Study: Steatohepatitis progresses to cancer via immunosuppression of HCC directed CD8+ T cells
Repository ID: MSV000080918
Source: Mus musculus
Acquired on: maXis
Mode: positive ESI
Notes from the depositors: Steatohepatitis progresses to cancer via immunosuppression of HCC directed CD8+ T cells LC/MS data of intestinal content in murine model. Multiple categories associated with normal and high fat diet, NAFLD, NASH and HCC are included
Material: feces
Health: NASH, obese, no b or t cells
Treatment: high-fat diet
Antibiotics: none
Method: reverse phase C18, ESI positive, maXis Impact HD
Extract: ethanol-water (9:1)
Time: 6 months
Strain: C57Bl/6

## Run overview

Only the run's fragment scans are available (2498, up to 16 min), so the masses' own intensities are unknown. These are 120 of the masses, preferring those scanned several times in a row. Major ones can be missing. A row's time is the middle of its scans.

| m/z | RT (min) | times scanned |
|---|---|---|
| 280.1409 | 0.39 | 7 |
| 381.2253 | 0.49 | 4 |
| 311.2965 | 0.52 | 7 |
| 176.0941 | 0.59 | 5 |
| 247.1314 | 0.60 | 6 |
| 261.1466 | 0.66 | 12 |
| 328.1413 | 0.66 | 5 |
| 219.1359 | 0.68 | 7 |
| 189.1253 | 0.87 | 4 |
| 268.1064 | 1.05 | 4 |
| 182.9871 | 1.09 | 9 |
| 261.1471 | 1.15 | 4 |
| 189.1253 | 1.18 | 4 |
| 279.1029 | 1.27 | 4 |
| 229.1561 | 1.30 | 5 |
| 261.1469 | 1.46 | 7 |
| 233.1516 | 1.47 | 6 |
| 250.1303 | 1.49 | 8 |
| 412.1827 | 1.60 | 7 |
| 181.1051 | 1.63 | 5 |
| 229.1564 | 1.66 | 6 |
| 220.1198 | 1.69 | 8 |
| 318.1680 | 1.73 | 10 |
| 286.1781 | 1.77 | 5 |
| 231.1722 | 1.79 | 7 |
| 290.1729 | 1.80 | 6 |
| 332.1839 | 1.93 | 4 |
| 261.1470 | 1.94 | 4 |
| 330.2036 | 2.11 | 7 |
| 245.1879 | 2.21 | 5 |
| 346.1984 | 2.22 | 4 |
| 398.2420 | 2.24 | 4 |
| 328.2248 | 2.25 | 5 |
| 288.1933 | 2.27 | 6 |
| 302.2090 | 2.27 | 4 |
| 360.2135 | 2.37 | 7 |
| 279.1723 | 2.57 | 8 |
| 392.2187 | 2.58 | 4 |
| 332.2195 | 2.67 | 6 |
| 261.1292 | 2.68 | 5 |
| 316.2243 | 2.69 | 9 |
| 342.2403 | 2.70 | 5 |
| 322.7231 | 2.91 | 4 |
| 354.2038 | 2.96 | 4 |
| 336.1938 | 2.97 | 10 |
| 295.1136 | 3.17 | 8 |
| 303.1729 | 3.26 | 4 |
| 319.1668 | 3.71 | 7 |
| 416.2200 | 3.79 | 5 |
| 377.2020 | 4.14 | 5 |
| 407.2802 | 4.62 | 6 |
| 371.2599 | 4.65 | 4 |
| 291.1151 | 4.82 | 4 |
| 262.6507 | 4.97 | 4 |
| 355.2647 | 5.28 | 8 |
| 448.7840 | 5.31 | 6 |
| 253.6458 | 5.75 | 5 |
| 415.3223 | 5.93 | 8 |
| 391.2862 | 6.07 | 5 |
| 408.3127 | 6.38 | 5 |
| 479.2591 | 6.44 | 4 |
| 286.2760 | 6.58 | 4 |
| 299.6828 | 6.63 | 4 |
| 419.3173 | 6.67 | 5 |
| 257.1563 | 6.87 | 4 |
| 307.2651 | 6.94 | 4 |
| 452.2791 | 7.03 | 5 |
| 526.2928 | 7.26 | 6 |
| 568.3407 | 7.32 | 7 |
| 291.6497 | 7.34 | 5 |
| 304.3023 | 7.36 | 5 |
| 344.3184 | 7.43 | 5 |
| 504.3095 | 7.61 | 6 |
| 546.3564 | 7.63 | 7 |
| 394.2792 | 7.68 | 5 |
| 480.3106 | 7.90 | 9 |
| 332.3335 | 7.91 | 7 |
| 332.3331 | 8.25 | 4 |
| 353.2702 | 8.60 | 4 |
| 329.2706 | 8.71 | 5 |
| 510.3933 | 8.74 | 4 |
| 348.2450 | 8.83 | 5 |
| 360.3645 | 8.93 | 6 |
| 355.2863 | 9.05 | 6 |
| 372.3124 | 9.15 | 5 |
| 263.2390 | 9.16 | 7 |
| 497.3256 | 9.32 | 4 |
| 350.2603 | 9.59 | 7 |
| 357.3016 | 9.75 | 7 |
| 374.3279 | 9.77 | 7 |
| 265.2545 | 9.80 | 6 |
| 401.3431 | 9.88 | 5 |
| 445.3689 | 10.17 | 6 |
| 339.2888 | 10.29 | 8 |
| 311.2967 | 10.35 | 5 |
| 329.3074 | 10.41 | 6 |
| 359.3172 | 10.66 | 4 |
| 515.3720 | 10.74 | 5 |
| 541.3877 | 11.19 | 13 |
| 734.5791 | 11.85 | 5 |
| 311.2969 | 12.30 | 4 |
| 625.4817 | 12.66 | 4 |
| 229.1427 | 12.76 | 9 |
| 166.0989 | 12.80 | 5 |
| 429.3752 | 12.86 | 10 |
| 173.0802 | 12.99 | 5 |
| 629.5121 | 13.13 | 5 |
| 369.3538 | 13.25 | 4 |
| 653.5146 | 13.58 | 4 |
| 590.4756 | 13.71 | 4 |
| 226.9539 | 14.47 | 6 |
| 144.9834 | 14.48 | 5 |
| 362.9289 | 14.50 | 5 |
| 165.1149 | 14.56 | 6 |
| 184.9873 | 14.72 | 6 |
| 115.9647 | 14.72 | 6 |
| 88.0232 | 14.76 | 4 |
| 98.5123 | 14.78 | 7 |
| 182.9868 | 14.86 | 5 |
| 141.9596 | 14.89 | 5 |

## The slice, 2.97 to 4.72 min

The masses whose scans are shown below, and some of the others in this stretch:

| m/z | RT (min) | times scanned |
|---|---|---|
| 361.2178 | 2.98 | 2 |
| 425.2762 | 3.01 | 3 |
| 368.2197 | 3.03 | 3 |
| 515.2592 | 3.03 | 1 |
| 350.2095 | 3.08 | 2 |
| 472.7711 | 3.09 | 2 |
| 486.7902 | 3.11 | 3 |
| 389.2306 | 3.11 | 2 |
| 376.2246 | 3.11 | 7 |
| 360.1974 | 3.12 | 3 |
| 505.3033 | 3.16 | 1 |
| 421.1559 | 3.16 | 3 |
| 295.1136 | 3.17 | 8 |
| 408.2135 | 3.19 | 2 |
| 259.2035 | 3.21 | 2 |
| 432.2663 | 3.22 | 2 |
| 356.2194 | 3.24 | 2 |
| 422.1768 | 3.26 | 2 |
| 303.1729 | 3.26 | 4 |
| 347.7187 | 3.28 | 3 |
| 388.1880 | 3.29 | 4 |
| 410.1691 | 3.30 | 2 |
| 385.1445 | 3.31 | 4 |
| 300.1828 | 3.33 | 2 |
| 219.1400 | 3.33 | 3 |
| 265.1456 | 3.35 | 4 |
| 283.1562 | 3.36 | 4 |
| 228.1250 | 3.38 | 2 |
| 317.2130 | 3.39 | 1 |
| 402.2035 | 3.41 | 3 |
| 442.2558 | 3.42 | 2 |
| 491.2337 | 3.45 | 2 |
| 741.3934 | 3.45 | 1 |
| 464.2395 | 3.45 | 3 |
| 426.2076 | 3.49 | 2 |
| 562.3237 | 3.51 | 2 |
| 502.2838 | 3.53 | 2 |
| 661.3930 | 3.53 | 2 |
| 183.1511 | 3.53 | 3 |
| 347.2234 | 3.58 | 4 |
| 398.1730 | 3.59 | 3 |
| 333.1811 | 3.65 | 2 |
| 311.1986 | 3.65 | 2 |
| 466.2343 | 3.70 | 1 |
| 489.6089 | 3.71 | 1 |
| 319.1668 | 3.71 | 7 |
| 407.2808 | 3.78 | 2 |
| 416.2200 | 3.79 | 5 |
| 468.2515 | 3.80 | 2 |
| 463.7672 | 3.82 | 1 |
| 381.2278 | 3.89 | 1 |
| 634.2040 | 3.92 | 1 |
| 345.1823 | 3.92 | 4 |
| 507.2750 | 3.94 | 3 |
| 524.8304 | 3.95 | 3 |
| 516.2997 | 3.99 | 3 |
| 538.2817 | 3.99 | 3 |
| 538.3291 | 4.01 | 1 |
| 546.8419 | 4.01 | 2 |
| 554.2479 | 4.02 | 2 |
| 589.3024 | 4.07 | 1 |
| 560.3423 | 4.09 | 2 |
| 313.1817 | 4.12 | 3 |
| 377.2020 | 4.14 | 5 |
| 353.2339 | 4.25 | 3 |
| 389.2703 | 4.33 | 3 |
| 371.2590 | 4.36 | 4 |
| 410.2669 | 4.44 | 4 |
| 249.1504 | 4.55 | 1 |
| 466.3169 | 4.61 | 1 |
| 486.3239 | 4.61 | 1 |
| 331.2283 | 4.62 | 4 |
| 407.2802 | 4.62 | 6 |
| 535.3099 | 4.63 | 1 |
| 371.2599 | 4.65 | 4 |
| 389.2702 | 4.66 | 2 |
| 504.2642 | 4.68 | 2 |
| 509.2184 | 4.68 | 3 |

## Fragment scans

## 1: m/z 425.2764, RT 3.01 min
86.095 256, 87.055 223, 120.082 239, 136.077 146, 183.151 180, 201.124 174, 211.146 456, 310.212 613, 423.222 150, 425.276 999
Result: Best ion formula, uncertain: C21H37N4O5+. A better scan would help confirm this. (p = 0.76).
Peaks: 87.055 = C3H7N2O+; 120.082 = C8H10N+; 136.077 = C8H10NO+; 183.151 = C10H19N2O+; 201.124 = C9H17N2O3+; 211.146 = C11H19N2O2+; 310.212 = C16H28N3O3+; 425.276 = C21H37N4O5+ (precursor)

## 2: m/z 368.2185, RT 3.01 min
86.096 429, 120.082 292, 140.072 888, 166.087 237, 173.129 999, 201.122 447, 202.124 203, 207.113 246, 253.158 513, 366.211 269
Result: Likely formula C18H29N3O5 ([M+H]+, ion C18H30N3O5+). (p = 0.93). Class: Polypeptides.
Peaks: 86.096 = C5H12N+; 120.082 = C8H10N+; 140.072 = C7H10NO2+; 166.087 = C9H12NO2+; 173.129 = C8H17N2O2+; 207.113 = C11H15N2O2+; 253.158 = C13H21N2O3+
Ranked candidates for C18H29N3O5 [M+H]+: CCC(C)C(NC(=O)C1CCCN1C(C)=O)C(=O)N1CCCC1C(=O)O (in silico) 0.09; CC(=O)N1CCCC1C(=O)NC(CC(C)C)C(=O)N1CCCC1C(=O)O (in silico) 0.08; other 0.83

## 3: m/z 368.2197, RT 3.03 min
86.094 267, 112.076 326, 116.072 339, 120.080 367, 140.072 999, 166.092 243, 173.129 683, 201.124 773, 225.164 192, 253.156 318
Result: Best ion formula, uncertain: C18H30N3O5+. A better scan would help confirm this. (p = 0.72).
Peaks: 112.076 = C6H10NO+; 116.072 = C5H10NO2+; 120.080 = C8H10N+; 140.072 = C7H10NO2+; 173.129 = C8H17N2O2+; 201.124 = C9H17N2O3+; 225.164 = C17H21+; 253.156 = C13H21N2O3+

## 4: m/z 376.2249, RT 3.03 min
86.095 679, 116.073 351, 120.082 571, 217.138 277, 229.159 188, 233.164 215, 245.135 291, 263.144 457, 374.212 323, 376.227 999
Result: Best ion formula, uncertain: C20H30N3O4+. A better scan would help confirm this. (p = 0.90).
Peaks: 120.082 = C8H10N+; 229.159 = C16H21O+; 245.135 = C19H17+; 263.144 = C19H19O+; 376.227 = C20H30N3O4+ (precursor)
Ranked candidates for C20H29N3O4 [M+H]+: Ile-Phe-Pro, CCC(C)C(N)C(=O)NC(Cc1ccccc1)C(=O)N1CCCC1C(=O)O 0.17; Phe-Pro-Ile, CCC(C)C(NC(=O)C1CCCN1C(=O)C(N)Cc1ccccc1)C(=O)O 0.07; Leu-Phe-Pro, CC(C)CC(N)C(=O)NC(Cc1ccccc1)C(=O)N1CCCC1C(=O)O 0.05; Leu-Pro-Phe, CC(C)CC(N)C(=O)N1CCCC1C(=O)NC(Cc1ccccc1)C(=O)O 0.04; Ile-Pro-Phe, CCC(C)C(N)C(=O)N1CCCC1C(=O)NC(Cc1ccccc1)C(=O)O 0.03; other 0.64

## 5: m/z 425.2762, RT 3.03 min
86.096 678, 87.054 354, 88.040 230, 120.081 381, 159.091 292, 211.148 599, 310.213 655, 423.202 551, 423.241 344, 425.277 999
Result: Best ion formula, uncertain: C21H37N4O5+. A better scan would help confirm this. (p = 0.75).
Peaks: 86.096 = C5H12N+; 87.054 = C3H7N2O+; 88.040 = C3H6NO2+; 120.081 = C8H10N+; 159.091 = C10H11N2+; 211.148 = C16H19+; 310.213 = C16H28N3O3+; 425.277 = C21H37N4O5+ (precursor)

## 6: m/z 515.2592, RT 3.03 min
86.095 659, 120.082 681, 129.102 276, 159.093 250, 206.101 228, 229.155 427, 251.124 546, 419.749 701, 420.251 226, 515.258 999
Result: Fragments with one fitting formula: 120.082 C8H10N+, 86.095 C5H12N+. Commonly read as 120.082 (phenylalanine immonium), 86.095 (leucine or isoleucine immonium), though other structures fit.

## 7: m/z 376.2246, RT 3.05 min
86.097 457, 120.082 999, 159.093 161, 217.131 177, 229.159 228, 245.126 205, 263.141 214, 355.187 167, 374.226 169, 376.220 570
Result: Ranked ion formulas (unconfirmed): C20H30N3O4+ 0.12. Fragments with one fitting formula: 120.082 C8H10N+, 86.097 C5H12N+. Commonly read as 120.082 (phenylalanine immonium), 86.097 (leucine or isoleucine immonium), though other structures fit.

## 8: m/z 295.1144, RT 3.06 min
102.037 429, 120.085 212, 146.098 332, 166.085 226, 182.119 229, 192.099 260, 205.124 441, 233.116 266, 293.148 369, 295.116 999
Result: No annotation.

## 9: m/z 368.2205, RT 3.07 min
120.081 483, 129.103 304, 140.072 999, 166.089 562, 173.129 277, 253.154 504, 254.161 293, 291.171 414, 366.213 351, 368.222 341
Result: Best ion formula, uncertain: C18H30N3O5+. A better scan would help confirm this. (p = 0.78).
Peaks: 120.081 = C8H10N+; 129.103 = C6H13N2O+; 140.072 = C7H10NO2+; 173.129 = C8H17N2O2+; 253.154 = C13H21N2O3+; 291.171 = C16H23N2O3+ (loss of C2H7NO2); 368.222 = C18H30N3O5+ (precursor)

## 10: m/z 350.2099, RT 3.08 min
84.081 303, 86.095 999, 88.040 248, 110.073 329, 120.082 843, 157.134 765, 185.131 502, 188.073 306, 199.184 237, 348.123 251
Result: Likely formula C18H27N3O4 ([M+H]+, ion C18H28N3O4+). A better scan would help confirm this. (p = 0.78).
Peaks: 84.081 = C5H10N+; 86.095 = C5H12N+; 88.040 = C3H6NO2+; 120.082 = C8H10N+; 157.134 = C8H17N2O+; 188.073 = C11H10NO2+
Ranked candidates for C18H27N3O4 [M+H]+: Leu-Ala-Phe, CC(C)CC(N)C(=O)NC(C)C(=O)NC(Cc1ccccc1)C(=O)O 0.17; Ala-Leu-Phe, CC(C)CC(NC(=O)C(C)N)C(=O)NC(Cc1ccccc1)C(=O)O 0.12; Ala-Phe-Leu, CC(C)CC(NC(=O)C(Cc1ccccc1)NC(=O)C(C)N)C(=O)O 0.03; Ile-Ala-Phe, CCC(C)C(N)C(=O)NC(C)C(=O)NC(Cc1ccccc1)C(=O)O 0.03; Ala-Ile-Phe, CCC(C)C(NC(=O)C(C)N)C(=O)NC(Cc1ccccc1)C(=O)O 0.03; other 0.62

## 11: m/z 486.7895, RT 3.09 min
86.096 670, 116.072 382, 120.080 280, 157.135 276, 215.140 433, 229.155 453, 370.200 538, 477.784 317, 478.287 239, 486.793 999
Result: Fragments with one fitting formula: 116.072 C5H10NO2+, 86.096 C5H12N+. Commonly read as 86.096 (leucine or isoleucine immonium), though other structures fit.

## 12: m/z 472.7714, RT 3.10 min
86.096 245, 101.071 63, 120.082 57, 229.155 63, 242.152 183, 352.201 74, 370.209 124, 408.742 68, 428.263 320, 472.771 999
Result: Fragments with one fitting formula: 120.082 C8H10N+, 101.071 C4H9N2O+, 86.096 C5H12N+. Commonly read as 120.082 (phenylalanine immonium), 86.096 (leucine or isoleucine immonium), though other structures fit.

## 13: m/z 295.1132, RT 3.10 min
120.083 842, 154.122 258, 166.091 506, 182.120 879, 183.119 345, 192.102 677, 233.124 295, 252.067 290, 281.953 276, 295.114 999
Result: Best ion formula, uncertain: C14H19N2O3S+. A better scan would help confirm this. (p = 0.63).
Peaks: 120.083 = C8H10N+; 154.122 = C9H16NO+; 182.120 = C10H16NO2+; 192.102 = C11H14NO2+; 295.114 = C14H19N2O3S+ (precursor)

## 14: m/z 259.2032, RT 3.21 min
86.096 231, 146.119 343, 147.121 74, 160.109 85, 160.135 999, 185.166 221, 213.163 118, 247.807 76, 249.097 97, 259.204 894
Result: Likely formula C13H26N2O3 ([M+H]+, ion C13H27N2O3+). (p = 0.93). Class: Carboxylic acids and derivatives.
Peaks: 86.096 = C5H12N+; 146.119 = C7H16NO2+; 160.135 = C8H18NO2+ (loss of C5H9NO); 185.166 = C10H21N2O+ (loss of C3H6O2); 259.204 = C13H27N2O3+ (precursor)

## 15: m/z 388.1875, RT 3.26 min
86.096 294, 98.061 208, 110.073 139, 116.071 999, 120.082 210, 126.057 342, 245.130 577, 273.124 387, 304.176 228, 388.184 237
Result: Likely formula C20H25N3O5 ([M+H]+, ion C20H26N3O5+). (p = 0.96). Class: Carboxylic acids and derivatives.
Peaks: 86.096 = C5H12N+; 98.061 = C5H8NO+; 110.073 = C5H8N3+; 116.071 = C5H10NO2+; 120.082 = C8H10N+; 126.057 = C6H8NO2+; 245.130 = C14H17N2O2+; 273.124 = C15H17N2O3+
Ranked candidates for C20H25N3O5 [M+H]+: O=CN1CCCC1C(=O)NC(Cc1ccccc1)C(=O)N1CCCC1C(=O)O (in silico) 0.20; other 0.80

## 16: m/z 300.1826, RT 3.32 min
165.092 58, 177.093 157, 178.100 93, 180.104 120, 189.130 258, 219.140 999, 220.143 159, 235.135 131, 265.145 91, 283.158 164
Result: Likely formula C15H22O5 ([M+NH4]+, ion C15H26NO5+). (p = 0.97).
Peaks: 165.092 = C10H13O2+; 180.104 = C10H14NO2+; 189.130 = C13H17O+; 219.140 = C14H19O2+; 235.135 = C14H19O3+; 265.145 = C15H21O4+ (loss of H2O + NH3)

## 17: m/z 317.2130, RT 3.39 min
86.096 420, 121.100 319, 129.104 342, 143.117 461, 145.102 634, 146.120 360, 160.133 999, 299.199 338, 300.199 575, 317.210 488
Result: Fragments with one fitting formula: 145.102 C11H13+, 129.104 C6H13N2O+, 86.096 C5H12N+. Commonly read as 86.096 (leucine or isoleucine immonium), though other structures fit.

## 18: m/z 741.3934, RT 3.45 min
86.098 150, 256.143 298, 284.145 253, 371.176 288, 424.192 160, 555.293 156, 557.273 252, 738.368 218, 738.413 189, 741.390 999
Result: Likely formula C36H52N8O9 ([M+H]+, ion C36H53N8O9+). A better scan would help confirm this. (p = 0.79).
Peaks: 86.098 = C5H12N+; 741.390 = C36H53N8O9+ (precursor)

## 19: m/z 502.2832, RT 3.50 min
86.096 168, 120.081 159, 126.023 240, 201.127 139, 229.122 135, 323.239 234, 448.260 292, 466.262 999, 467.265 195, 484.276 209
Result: Likely formula C25H43NO7S ([M+H]+, ion C25H44NO7S+). (p = 0.94). Class: Steroids and steroid derivatives.
Peaks: 86.096 = C5H12N+; 120.081 = C8H10N+; 126.023 = C2H8NO3S+; 201.127 = C14H17O+; 229.122 = C15H17O2+; 466.262 = C25H40NO5S+ (loss of 2 H2O); 484.276 = C25H42NO6S+ (loss of H2O)
Ranked candidates for C25H43NO7S [M+H]+: CC(CC(=O)NCCS(=O)(=O)O)C1CCC2C3C(O)C(O)C4CC(O)CCC4(C)C3CCC12C (in silico) 0.14; CC(CC(=O)NCCS(=O)(=O)O)C1CCC2C3C(O)CC4CC(O)CCC4(C)C3CC(O)C12C 0.06; other 0.80

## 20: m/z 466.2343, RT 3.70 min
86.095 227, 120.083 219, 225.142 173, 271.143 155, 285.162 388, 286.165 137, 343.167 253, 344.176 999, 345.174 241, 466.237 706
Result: Ranked ion formulas (unconfirmed): C26H32N3O5+ 0.29.

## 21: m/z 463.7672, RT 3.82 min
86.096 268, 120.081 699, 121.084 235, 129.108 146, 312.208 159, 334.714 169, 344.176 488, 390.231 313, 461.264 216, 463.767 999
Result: Fragments with one fitting formula: 86.096 C5H12N+. Commonly read as 86.096 (leucine or isoleucine immonium), though other structures fit.

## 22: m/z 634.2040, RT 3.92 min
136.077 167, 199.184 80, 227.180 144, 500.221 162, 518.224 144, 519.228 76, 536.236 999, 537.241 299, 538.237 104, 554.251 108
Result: Mass differences fit SO3 to 554.251.

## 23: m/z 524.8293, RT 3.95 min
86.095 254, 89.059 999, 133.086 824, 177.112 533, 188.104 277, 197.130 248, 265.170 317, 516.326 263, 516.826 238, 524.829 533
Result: Fragments with one fitting formula: 89.059 C4H9O2+, 86.095 C5H12N+. Commonly read as 89.059 (polyethylene glycol unit), 86.095 (leucine or isoleucine immonium), though other structures fit.

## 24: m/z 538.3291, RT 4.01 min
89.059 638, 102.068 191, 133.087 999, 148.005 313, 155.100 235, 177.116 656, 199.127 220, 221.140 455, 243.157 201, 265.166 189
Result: Fragments with one fitting formula: 89.059 C4H9O2+. Commonly read as 89.059 (polyethylene glycol unit), though other structures fit.

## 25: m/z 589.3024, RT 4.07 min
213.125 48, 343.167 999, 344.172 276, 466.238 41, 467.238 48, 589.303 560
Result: [M+H]+ of C33H40N4O6; best candidate, uncertain: C=CC1=C(C)C(CC2=NC(=Cc3[nH]c(CC4NC(=O)C(C)=C4CC)c(C)c3CCC(=O)O)C(CCC(=O)O)=C2C)NC1=O. (p = 0.53). Class: Tetrapyrroles and derivatives.
Peaks: 213.125 = C10H17N2O3+; 343.167 = C19H23N2O4+; 467.238 = C30H31N2O3+; 589.303 = C33H41N4O6+ (precursor)
Ranked candidates for C33H40N4O6 [M+H]+: C=CC1=C(C)C(CC2=NC(=Cc3[nH]c(CC4NC(=O)C(C)=C4CC)c(C)c3CCC(=O)O)C(CCC(=O)O)=C2C)NC1=O 0.53; other 0.47

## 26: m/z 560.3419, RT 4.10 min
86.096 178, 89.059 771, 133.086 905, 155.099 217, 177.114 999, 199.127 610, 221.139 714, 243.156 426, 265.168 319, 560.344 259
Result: Fragments with one fitting formula: 89.059 C4H9O2+, 86.096 C5H12N+. Commonly read as 89.059 (polyethylene glycol unit), 86.096 (leucine or isoleucine immonium), though other structures fit.

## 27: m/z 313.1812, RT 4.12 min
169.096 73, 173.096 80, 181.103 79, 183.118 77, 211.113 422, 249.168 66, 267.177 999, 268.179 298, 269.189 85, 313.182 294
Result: Composition C20H25O3+; not identified further. (p = 1.00).
Peaks: 173.096 = C12H13O+; 181.103 = C14H13+; 183.118 = C14H15+; 211.113 = C15H15O+; 267.177 = C19H23O+ (loss of CH2O2); 269.189 = C19H25O+ (loss of CO2); 313.182 = C20H25O3+ (precursor)

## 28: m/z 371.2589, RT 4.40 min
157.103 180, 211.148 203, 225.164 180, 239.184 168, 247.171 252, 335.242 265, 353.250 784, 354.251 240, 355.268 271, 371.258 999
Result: Composition C24H35O3+; not identified further. (p = 0.98).
Peaks: 157.103 = C12H13+; 211.148 = C16H19+; 225.164 = C17H21+; 247.171 = C16H23O2+; 335.242 = C24H31O+ (loss of 2 H2O); 353.250 = C24H33O2+ (loss of H2O); 371.258 = C24H35O3+ (precursor)

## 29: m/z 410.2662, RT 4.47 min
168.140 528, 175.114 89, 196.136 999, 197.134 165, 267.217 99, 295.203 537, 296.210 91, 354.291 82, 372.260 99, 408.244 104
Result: Likely formula C21H35N3O5 ([M+H]+, ion C21H36N3O5+). (p = 0.92). Class: Carboxylic acids and derivatives.
Peaks: 168.140 = C10H18NO+; 175.114 = C12H15O+; 196.136 = C11H18NO2+; 197.134 = C15H17+; 295.203 = C16H27N2O3+

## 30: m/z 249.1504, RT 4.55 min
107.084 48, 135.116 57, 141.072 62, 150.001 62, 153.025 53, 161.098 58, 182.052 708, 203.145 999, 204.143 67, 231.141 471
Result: Composition C15H21O3+; not identified further. (p = 1.00).
Peaks: 135.116 = C10H15+; 161.098 = C11H13O+ (loss of C4H8O2); 203.145 = C14H19O+ (loss of CH2O2); 231.141 = C15H19O2+ (loss of H2O)

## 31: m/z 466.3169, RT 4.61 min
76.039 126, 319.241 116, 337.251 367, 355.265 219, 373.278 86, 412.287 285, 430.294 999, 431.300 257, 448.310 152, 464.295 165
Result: C26H43NO6, [M+H]+: glycohyocholic acid or an isomer (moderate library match). OC1CCC2(C)C(C1)C(O)C(O)C1C3CCC(C(C)CCC(=O)NCC(=O)O)C3(C)CCC12. Belongs to Lipids and lipid-like molecules > Steroids and steroid derivatives.
Peaks: 76.039 = C2H6NO2+; 319.241 = C24H31+; 337.251 = C24H33O+; 355.265 = C24H35O2+; 373.278 = C24H37O3+ (loss of C2H7NO3); 412.287 = C26H38NO3+ (loss of 3 H2O); 430.294 = C26H40NO4+ (loss of 2 H2O); 448.310 = C26H42NO5+ (loss of H2O)

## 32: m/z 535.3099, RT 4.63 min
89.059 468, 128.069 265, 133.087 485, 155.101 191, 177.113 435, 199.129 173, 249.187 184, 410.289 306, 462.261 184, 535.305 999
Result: Fragments with one fitting formula: 89.059 C4H9O2+. Commonly read as 89.059 (polyethylene glycol unit), though other structures fit.

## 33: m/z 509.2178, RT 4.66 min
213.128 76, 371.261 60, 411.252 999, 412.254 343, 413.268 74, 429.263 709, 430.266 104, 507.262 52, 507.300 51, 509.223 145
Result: Likely formula C24H38O8S ([M+Na]+, ion C24H38NaO8S+). (p = 0.95). Class: Steroids and steroid derivatives.
Peaks: 371.261 = C22H36NaO3+; 411.252 = C24H36NaO4+ (loss of H2O4S); 413.268 = C24H38NaO4+ (loss of O4S); 429.263 = C24H38NaO5+ (loss of SO3); 509.223 = C24H38NaO8S+ (precursor)
Ranked candidates for C24H38O8S [M+Na]+: CC(CCC(=O)O)C1CCC2C3C(O)CC4CC(OS(=O)(=O)O)CCC4(C)C3CC(=O)C12C (in silico) 0.13; CC(CCC(=O)O)C1CCC2C3C(OS(=O)(=O)O)CC4CC(=O)CCC4(C)C3CC(O)C12C 0.13; CC(CCC(=O)O)C1CCC2C3C(=O)CC4CC(O)CCC4(C)C3CC(OS(=O)(=O)O)C12C (in silico) 0.03; other 0.71

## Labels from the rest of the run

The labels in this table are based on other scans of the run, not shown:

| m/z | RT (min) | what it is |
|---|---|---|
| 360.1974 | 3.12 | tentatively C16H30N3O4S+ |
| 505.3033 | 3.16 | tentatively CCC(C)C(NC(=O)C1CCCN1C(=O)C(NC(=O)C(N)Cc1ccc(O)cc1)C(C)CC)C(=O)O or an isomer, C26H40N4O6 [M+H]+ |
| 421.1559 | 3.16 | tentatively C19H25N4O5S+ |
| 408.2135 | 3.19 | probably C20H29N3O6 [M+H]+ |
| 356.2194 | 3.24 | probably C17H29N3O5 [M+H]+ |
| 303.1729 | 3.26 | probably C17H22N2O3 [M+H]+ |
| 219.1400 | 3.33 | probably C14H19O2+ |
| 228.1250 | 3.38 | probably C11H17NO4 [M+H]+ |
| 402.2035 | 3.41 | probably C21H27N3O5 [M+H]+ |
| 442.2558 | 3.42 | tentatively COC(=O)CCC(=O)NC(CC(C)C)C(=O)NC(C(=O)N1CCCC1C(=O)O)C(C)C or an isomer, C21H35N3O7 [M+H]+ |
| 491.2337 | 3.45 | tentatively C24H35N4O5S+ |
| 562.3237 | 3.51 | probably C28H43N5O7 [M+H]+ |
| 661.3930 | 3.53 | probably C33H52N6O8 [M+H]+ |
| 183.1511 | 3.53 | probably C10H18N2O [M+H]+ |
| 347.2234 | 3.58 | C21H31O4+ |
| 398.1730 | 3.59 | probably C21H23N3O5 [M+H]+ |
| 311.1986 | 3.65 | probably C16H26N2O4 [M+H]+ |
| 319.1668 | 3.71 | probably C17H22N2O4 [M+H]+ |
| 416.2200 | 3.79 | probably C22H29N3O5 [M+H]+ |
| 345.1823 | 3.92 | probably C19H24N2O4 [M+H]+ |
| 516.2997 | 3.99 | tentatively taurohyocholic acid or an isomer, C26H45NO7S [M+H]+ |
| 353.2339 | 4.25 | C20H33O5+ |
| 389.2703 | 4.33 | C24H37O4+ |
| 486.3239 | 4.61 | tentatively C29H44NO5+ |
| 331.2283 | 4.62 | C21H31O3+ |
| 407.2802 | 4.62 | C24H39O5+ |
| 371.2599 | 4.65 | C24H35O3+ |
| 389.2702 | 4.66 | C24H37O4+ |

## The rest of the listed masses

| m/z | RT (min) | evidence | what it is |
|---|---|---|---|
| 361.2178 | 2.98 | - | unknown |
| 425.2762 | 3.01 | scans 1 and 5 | tentatively C21H37N4O5+ |
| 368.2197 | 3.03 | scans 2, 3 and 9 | probably C18H29N3O5 [M+H]+ |
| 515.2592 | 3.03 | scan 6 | unknown |
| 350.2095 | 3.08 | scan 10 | probably C18H27N3O4 [M+H]+ |
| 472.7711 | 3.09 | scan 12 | unknown |
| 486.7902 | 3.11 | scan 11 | unknown |
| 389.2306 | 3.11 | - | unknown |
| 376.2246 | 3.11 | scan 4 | tentatively C20H30N3O4+ |
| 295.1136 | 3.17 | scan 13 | tentatively C14H19N2O3S+ |
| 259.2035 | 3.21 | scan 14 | probably C13H26N2O3 [M+H]+ |
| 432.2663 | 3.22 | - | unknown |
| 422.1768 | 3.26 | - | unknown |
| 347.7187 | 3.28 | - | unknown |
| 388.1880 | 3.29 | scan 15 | probably C20H25N3O5 [M+H]+ |
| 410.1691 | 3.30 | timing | probably [M+Na]+ of the molecule that gives 388.1880 (C20H25N3O5) |
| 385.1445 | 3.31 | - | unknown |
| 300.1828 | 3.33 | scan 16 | probably C15H22O5 [M+NH4]+ |
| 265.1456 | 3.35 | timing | probably [M+H-H2O]+ of the molecule that gives 300.1828 (C15H22O5) |
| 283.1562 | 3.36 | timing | probably [M+H]+ of the molecule that gives 300.1828 (C15H22O5) |
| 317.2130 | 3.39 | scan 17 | unknown |
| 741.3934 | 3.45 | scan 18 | probably C36H52N8O9 [M+H]+ |
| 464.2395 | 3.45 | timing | probably [M+Na]+ of the molecule that gives 442.2558 (C21H35N3O7) |
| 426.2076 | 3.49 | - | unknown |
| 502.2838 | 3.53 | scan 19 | probably C25H43NO7S [M+H]+ |
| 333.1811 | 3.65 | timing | probably [M+Na]+ of the molecule that gives 311.1986 (C16H26N2O4) |
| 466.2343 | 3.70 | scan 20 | unknown |
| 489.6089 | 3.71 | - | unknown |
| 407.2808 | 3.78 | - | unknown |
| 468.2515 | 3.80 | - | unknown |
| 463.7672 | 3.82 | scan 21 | unknown |
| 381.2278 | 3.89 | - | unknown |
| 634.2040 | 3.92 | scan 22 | unknown |
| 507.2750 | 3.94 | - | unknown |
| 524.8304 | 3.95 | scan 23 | unknown |
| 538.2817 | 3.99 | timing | probably [M+Na]+ of the molecule that gives 516.2997 (tentatively taurohyocholic acid or an isomer) |
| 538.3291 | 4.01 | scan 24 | unknown |
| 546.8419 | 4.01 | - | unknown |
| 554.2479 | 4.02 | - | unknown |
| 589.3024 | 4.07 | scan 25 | tentatively C=CC1=C(C)C(CC2=NC(=Cc3[nH]c(CC4NC(=O)C(C)=C4CC)c(C)c3CCC(=O)O)C(CCC(=O)O)=C2C)NC1=O, C33H40N4O6 [M+H]+ |
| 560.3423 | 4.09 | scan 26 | unknown |
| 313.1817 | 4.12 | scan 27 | C20H25O3+ |
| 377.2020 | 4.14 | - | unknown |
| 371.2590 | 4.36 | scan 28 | C24H35O3+ |
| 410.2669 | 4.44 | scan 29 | probably C21H35N3O5 [M+H]+ |
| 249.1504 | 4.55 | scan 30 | C15H21O3+ |
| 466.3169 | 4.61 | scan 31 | tentatively glycohyocholic acid or an isomer, C26H43NO6 [M+H]+ |
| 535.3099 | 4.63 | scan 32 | unknown |
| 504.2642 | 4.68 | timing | probably [M+NH4]+ of the molecule that gives 509.2184 (C24H38O8S) |
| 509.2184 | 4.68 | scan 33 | probably C24H38O8S [M+Na]+ |

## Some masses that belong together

- At 3.29 min, 2 masses probably come from one molecule, C20H25N3O5: 388.1880 [M+H]+ and 410.1691 [M+Na]+.
- At 3.33 min, 3 masses probably come from one molecule, C15H22O5: 300.1828 [M+NH4]+, 283.1562 [M+H]+ and 265.1456 [M+H-H2O]+.
- At 3.42 min, 2 masses probably come from one molecule, tentatively COC(=O)CCC(=O)NC(CC(C)C)C(=O)NC(C(=O)N1CCCC1C(=O)O)C(C)C or an isomer (C21H35N3O7): 442.2558 [M+H]+ and 464.2395 [M+Na]+.
- At 3.65 min, 2 masses probably come from one molecule, C16H26N2O4: 311.1986 [M+H]+ and 333.1811 [M+Na]+.
- At 3.99 min, 2 masses probably come from one molecule, tentatively taurohyocholic acid or an isomer (C26H45NO7S): 516.2997 [M+H]+ and 538.2817 [M+Na]+.
- At 4.68 min, 2 masses probably come from one molecule, C24H38O8S: 509.2184 [M+Na]+ and 504.2642 [M+NH4]+.